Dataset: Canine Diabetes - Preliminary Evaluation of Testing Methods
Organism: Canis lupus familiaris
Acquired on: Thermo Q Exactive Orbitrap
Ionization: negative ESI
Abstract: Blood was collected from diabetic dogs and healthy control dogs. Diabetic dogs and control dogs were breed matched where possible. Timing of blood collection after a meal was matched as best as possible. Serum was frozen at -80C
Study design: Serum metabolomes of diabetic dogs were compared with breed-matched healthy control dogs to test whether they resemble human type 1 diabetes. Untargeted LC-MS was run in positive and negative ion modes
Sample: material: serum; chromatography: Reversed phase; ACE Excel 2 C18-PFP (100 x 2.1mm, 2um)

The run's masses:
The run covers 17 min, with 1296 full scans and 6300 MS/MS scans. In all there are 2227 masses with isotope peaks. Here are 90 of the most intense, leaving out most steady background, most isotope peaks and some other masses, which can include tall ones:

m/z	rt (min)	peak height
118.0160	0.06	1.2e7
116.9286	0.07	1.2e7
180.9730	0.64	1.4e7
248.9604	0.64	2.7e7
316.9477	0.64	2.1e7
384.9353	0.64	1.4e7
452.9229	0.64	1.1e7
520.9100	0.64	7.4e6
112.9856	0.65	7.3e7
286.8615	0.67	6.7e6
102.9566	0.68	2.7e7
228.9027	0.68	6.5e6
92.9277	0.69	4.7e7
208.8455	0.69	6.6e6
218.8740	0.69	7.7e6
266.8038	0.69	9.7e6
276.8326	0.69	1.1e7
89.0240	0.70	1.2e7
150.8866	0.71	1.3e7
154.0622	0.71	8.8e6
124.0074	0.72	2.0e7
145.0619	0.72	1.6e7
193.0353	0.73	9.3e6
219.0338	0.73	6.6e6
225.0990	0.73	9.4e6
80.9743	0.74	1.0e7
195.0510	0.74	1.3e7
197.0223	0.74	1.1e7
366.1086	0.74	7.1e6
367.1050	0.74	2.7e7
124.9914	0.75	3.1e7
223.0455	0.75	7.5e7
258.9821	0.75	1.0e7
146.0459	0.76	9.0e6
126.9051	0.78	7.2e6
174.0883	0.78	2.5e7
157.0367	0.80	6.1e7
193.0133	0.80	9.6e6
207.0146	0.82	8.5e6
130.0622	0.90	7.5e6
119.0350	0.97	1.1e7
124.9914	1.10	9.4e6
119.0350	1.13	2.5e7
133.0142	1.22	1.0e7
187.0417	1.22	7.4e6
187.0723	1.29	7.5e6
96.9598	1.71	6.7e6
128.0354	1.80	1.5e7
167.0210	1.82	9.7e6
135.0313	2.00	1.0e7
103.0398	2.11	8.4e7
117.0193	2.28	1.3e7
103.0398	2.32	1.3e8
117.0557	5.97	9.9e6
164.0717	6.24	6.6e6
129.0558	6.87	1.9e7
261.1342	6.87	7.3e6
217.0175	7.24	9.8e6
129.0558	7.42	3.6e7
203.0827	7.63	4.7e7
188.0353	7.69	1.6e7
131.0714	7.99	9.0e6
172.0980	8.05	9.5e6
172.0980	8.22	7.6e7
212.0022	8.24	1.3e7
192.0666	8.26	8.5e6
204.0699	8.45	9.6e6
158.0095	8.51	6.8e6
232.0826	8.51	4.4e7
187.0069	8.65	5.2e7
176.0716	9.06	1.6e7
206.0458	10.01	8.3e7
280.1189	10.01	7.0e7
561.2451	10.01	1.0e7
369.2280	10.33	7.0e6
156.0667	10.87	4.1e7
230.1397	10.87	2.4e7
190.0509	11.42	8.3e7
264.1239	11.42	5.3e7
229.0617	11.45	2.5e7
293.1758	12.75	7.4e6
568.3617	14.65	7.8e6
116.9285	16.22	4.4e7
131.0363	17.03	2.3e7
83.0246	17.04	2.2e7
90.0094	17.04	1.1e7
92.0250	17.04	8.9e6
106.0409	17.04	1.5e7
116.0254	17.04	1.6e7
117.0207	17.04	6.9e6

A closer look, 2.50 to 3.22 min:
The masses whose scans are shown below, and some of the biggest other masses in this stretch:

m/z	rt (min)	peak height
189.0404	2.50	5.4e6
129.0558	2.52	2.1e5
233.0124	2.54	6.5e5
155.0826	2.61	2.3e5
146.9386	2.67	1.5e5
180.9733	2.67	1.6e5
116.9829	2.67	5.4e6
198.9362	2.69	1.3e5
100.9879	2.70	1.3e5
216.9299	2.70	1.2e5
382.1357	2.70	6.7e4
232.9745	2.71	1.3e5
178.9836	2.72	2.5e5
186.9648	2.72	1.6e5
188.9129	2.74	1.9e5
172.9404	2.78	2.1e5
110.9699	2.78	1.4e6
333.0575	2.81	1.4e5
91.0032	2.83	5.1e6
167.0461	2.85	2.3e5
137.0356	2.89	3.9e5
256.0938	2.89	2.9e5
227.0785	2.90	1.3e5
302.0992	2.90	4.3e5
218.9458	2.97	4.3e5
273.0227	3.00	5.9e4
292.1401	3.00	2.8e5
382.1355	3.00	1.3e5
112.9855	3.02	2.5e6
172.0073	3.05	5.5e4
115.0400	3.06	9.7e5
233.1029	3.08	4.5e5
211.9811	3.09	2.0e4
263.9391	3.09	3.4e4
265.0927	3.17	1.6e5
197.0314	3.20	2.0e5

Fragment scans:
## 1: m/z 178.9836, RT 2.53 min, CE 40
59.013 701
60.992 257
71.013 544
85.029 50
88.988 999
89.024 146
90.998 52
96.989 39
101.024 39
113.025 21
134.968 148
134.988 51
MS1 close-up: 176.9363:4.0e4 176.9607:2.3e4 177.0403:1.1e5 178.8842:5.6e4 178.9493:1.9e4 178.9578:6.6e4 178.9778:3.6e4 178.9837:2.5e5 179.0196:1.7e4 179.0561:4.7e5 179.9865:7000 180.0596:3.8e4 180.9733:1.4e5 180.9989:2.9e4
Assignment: The ion at 88.988 would be the monomer if this is a proton-bound dimer. Formula: undetermined. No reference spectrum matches. The spectrum may be mixed.

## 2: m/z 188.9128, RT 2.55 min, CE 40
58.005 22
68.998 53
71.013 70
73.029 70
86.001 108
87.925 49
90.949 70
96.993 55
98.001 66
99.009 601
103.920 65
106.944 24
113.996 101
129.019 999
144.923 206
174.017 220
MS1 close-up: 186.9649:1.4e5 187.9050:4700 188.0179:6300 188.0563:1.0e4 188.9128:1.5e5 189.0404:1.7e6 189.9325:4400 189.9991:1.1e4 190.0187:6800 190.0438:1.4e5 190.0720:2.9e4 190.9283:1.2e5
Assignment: Reads as inorganic or metal-containing ion. A better scan would help confirm this. The spectrum may be mixed.

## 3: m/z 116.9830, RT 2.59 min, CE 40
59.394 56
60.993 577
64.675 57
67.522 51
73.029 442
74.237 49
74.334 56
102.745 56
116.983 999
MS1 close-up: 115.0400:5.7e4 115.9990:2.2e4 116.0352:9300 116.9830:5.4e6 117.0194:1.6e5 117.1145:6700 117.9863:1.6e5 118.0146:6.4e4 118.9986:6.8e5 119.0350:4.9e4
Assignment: The ion is C3HO5-. Likely class: Carboxylic acids and derivatives. May be an in-source fragment.
Peaks: 60.993 CHO3- (loss of C2O2); 116.983 C3HO5- precursor

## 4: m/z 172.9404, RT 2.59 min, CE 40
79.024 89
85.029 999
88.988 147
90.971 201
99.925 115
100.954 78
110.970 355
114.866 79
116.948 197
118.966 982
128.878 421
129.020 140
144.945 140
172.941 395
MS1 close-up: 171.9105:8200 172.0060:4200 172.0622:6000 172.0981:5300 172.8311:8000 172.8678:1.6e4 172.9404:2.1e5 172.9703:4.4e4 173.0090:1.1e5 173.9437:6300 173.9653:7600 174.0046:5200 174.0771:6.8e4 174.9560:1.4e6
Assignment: Reads as inorganic or metal-containing ion.

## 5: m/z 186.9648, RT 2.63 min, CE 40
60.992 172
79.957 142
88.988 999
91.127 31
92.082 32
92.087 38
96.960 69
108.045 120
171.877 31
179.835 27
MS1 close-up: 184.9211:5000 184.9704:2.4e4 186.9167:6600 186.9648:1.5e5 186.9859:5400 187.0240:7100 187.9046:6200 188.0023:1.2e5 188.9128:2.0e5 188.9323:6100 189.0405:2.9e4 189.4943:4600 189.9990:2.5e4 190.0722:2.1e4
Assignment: Mass differences fit H3PO4 to 88.988. Formula: undetermined. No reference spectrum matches.

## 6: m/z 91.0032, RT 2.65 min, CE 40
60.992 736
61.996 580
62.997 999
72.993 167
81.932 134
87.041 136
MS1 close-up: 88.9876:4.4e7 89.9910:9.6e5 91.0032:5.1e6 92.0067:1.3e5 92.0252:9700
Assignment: Mass differences fit H2O to 72.993, CH2O to 60.992. Formula: undetermined. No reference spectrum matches.

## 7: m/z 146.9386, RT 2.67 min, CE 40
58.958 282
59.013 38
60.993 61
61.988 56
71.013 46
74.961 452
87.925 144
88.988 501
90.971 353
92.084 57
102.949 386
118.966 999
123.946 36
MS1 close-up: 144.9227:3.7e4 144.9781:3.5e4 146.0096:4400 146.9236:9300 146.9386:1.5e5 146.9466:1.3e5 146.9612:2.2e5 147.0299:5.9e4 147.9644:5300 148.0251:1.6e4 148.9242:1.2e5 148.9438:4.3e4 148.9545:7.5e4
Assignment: Reads as inorganic or metal-containing ion. The spectrum may be mixed.

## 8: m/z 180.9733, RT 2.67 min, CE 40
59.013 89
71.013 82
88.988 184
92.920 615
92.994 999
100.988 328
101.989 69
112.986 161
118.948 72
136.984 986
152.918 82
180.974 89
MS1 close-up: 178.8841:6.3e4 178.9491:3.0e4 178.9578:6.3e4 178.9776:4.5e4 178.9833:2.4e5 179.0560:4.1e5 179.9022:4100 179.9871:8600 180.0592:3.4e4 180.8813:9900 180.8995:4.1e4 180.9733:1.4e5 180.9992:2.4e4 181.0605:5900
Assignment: Reads as inorganic or metal-containing ion.

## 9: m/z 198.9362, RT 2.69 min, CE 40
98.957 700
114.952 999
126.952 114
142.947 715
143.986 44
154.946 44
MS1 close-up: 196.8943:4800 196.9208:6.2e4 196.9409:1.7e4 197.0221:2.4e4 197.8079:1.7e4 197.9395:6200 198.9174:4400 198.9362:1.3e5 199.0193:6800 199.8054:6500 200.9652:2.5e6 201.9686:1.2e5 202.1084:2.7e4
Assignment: Reads as inorganic or metal-containing ion.

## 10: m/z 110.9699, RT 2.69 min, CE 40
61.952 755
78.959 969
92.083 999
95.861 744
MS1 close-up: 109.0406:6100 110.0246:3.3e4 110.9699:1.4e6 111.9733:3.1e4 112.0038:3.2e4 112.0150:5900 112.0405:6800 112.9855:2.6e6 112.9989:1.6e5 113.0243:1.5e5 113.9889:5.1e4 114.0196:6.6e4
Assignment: Reads as inorganic or metal-containing ion.

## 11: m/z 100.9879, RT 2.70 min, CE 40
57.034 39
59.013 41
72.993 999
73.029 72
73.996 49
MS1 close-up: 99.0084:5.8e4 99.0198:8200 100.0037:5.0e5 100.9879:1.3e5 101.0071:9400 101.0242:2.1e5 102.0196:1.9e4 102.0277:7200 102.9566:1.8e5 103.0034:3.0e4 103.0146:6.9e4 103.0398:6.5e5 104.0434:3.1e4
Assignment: Likely formula C3H2O4 ([M-H]-, ion C3HO4-). A better scan would help confirm this. The spectrum may be mixed.
Candidates for C3H2O4 [M-H]-, with the chance of each: 4-hydroxyoxetane-2,3-dione, O=C1OC(O)C1=O (17%); 2,5,6-trioxatricyclo[2.1.1.01,4]hexan-3-ol, OC1OC23OC12O3 (11%); formyl 2-oxoacetate, O=COC(=O)C=O (5%); other (67%)
Peaks: 72.993 C2HO3- (loss of CO)

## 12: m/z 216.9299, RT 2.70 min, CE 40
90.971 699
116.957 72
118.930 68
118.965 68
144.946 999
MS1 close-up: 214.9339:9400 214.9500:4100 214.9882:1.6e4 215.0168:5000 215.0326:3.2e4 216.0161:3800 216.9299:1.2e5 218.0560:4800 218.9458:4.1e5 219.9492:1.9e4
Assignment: Reads as inorganic or metal-containing ion.

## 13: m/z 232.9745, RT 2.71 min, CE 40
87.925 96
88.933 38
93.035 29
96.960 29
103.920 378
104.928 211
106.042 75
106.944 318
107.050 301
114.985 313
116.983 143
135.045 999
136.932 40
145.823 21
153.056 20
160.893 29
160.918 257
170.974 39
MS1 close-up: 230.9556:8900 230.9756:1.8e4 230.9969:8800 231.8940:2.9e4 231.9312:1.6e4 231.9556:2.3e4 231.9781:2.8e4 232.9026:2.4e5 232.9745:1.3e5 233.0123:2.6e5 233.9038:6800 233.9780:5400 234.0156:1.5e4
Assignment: Reads as inorganic or metal-containing ion. A better scan would help confirm this. The spectrum may be mixed.

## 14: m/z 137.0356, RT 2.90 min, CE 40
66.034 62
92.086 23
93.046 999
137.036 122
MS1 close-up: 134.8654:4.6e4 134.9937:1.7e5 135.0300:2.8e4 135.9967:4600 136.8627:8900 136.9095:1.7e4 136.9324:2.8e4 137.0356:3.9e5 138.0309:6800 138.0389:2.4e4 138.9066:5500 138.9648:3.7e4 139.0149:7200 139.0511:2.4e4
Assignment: Likely formula C6H6N2O2 ([M-H]-, ion C6H5N2O2-).
Candidates for C6H6N2O2 [M-H]-, with the chance of each: Urocanic acid, O=C(O)C=Cc1cnc[nH]1 (24%); 2-aminonicotinic acid, Nc1ncccc1C(=O)O (6%); 2-(2H-pyrimidin-5-ylidene)acetic acid, O=C(O)C=C1C=NCN=C1 (5%); 1H-1,4-diazepine-2-carboxylic acid, O=C(O)C1=CN=CC=CN1 (4%); other (61%)
Peaks: 66.034 C4H4N- (loss of C2HNO2); 93.046 C5H5N2- (loss of CO2); 137.036 C6H5N2O2- precursor

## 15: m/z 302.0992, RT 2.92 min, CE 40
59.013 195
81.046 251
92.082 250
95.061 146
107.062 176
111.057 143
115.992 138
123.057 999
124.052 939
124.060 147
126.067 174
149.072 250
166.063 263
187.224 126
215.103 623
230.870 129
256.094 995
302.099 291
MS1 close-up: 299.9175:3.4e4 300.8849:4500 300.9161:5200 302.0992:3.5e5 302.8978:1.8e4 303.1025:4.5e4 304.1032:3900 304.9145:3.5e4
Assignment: The ion is C11H16N3O7-. Likely class: Pyrimidine nucleosides.
Peaks: 59.013 C2H3O2-; 81.046 C4H5N2-; 95.061 C5H7N2-; 107.062 C6H7N2-; 111.057 C5H7N2O-; 123.057 C6H7N2O-; 124.052 C5H6N3O-; 126.067 C5H8N3O-; 149.072 C8H9N2O-; 166.063 C7H8N3O2-; 215.103 C9H15N2O4- (loss of C2HNO3); 256.094 C10H14N3O5- (loss of CH2O2); 302.099 C11H16N3O7- precursor

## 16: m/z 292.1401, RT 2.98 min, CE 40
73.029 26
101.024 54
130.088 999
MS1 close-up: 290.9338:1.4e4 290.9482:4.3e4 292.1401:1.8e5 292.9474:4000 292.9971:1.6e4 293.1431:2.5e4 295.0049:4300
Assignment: The ion is C12H22NO7-.
Peaks: 101.024 C4H5O3-; 130.088 C6H12NO2-

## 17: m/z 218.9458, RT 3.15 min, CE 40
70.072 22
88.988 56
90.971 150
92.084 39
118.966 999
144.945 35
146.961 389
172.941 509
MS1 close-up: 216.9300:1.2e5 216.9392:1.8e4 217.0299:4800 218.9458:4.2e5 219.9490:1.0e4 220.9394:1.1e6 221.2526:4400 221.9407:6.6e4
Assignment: Reads as inorganic or metal-containing ion.

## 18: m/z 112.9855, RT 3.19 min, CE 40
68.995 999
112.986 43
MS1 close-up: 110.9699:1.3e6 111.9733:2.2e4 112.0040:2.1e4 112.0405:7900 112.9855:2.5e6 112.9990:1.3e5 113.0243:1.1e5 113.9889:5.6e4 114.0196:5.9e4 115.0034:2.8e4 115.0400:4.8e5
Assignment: [M-H]- of C2HF3O2, probably Trifluoroacetic acid, O=C(O)C(F)(F)F. Likely class: Carboxylic acids and derivatives.
Candidates for C2HF3O2 [M-H]-, with the chance of each: Trifluoroacetic acid, O=C(O)C(F)(F)F (81%); other (19%)
Peaks: 68.995 CF3- (loss of CO2); 112.986 C2F3O2- precursor

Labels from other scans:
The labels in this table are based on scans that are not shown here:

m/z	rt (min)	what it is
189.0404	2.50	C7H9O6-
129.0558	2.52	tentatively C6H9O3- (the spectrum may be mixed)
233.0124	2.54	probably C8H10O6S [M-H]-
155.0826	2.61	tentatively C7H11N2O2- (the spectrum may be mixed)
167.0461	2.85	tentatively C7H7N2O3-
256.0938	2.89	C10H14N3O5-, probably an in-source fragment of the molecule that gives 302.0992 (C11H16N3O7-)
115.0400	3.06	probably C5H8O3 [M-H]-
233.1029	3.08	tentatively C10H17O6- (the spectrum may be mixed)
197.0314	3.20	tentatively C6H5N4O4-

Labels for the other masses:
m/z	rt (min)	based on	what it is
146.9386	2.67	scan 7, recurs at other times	probably an inorganic or metal-containing ion (perhaps background, or a peak's tail)
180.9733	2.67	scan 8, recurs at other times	probably an inorganic or metal-containing ion (perhaps background, or a peak's tail)
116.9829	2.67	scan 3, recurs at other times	C3HO5- (perhaps background, or a peak's tail)
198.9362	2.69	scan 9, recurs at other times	probably an inorganic or metal-containing ion (perhaps background, or a peak's tail)
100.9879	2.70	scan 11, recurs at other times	probably C3H2O4 [M-H]- (the spectrum may be mixed) (perhaps background, or a peak's tail)
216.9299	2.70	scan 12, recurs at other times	probably an inorganic or metal-containing ion (perhaps background, or a peak's tail)
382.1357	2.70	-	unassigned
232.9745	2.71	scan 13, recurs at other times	probably an inorganic or metal-containing ion (perhaps background, or a peak's tail)
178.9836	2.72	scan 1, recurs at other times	unassigned (perhaps background, or a peak's tail)
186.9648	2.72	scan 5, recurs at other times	unassigned (perhaps background, or a peak's tail)
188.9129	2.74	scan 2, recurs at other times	probably an inorganic or metal-containing ion (perhaps background, or a peak's tail)
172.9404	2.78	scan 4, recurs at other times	probably an inorganic or metal-containing ion (perhaps background, or a peak's tail)
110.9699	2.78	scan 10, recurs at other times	probably an inorganic or metal-containing ion (perhaps background, or a peak's tail)
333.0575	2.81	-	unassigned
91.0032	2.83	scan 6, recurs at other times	unassigned (perhaps background, or a peak's tail)
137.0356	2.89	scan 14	probably C6H6N2O2 [M-H]-
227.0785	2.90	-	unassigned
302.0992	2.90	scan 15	C11H16N3O7-
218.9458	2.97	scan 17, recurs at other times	probably an inorganic or metal-containing ion (perhaps background, or a peak's tail)
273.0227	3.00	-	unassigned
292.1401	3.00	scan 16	C12H22NO7-
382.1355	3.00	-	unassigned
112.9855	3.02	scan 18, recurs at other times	likely Trifluoroacetic acid, C2HF3O2 [M-H]-, usually a lab contaminant (perhaps background, or a peak's tail)
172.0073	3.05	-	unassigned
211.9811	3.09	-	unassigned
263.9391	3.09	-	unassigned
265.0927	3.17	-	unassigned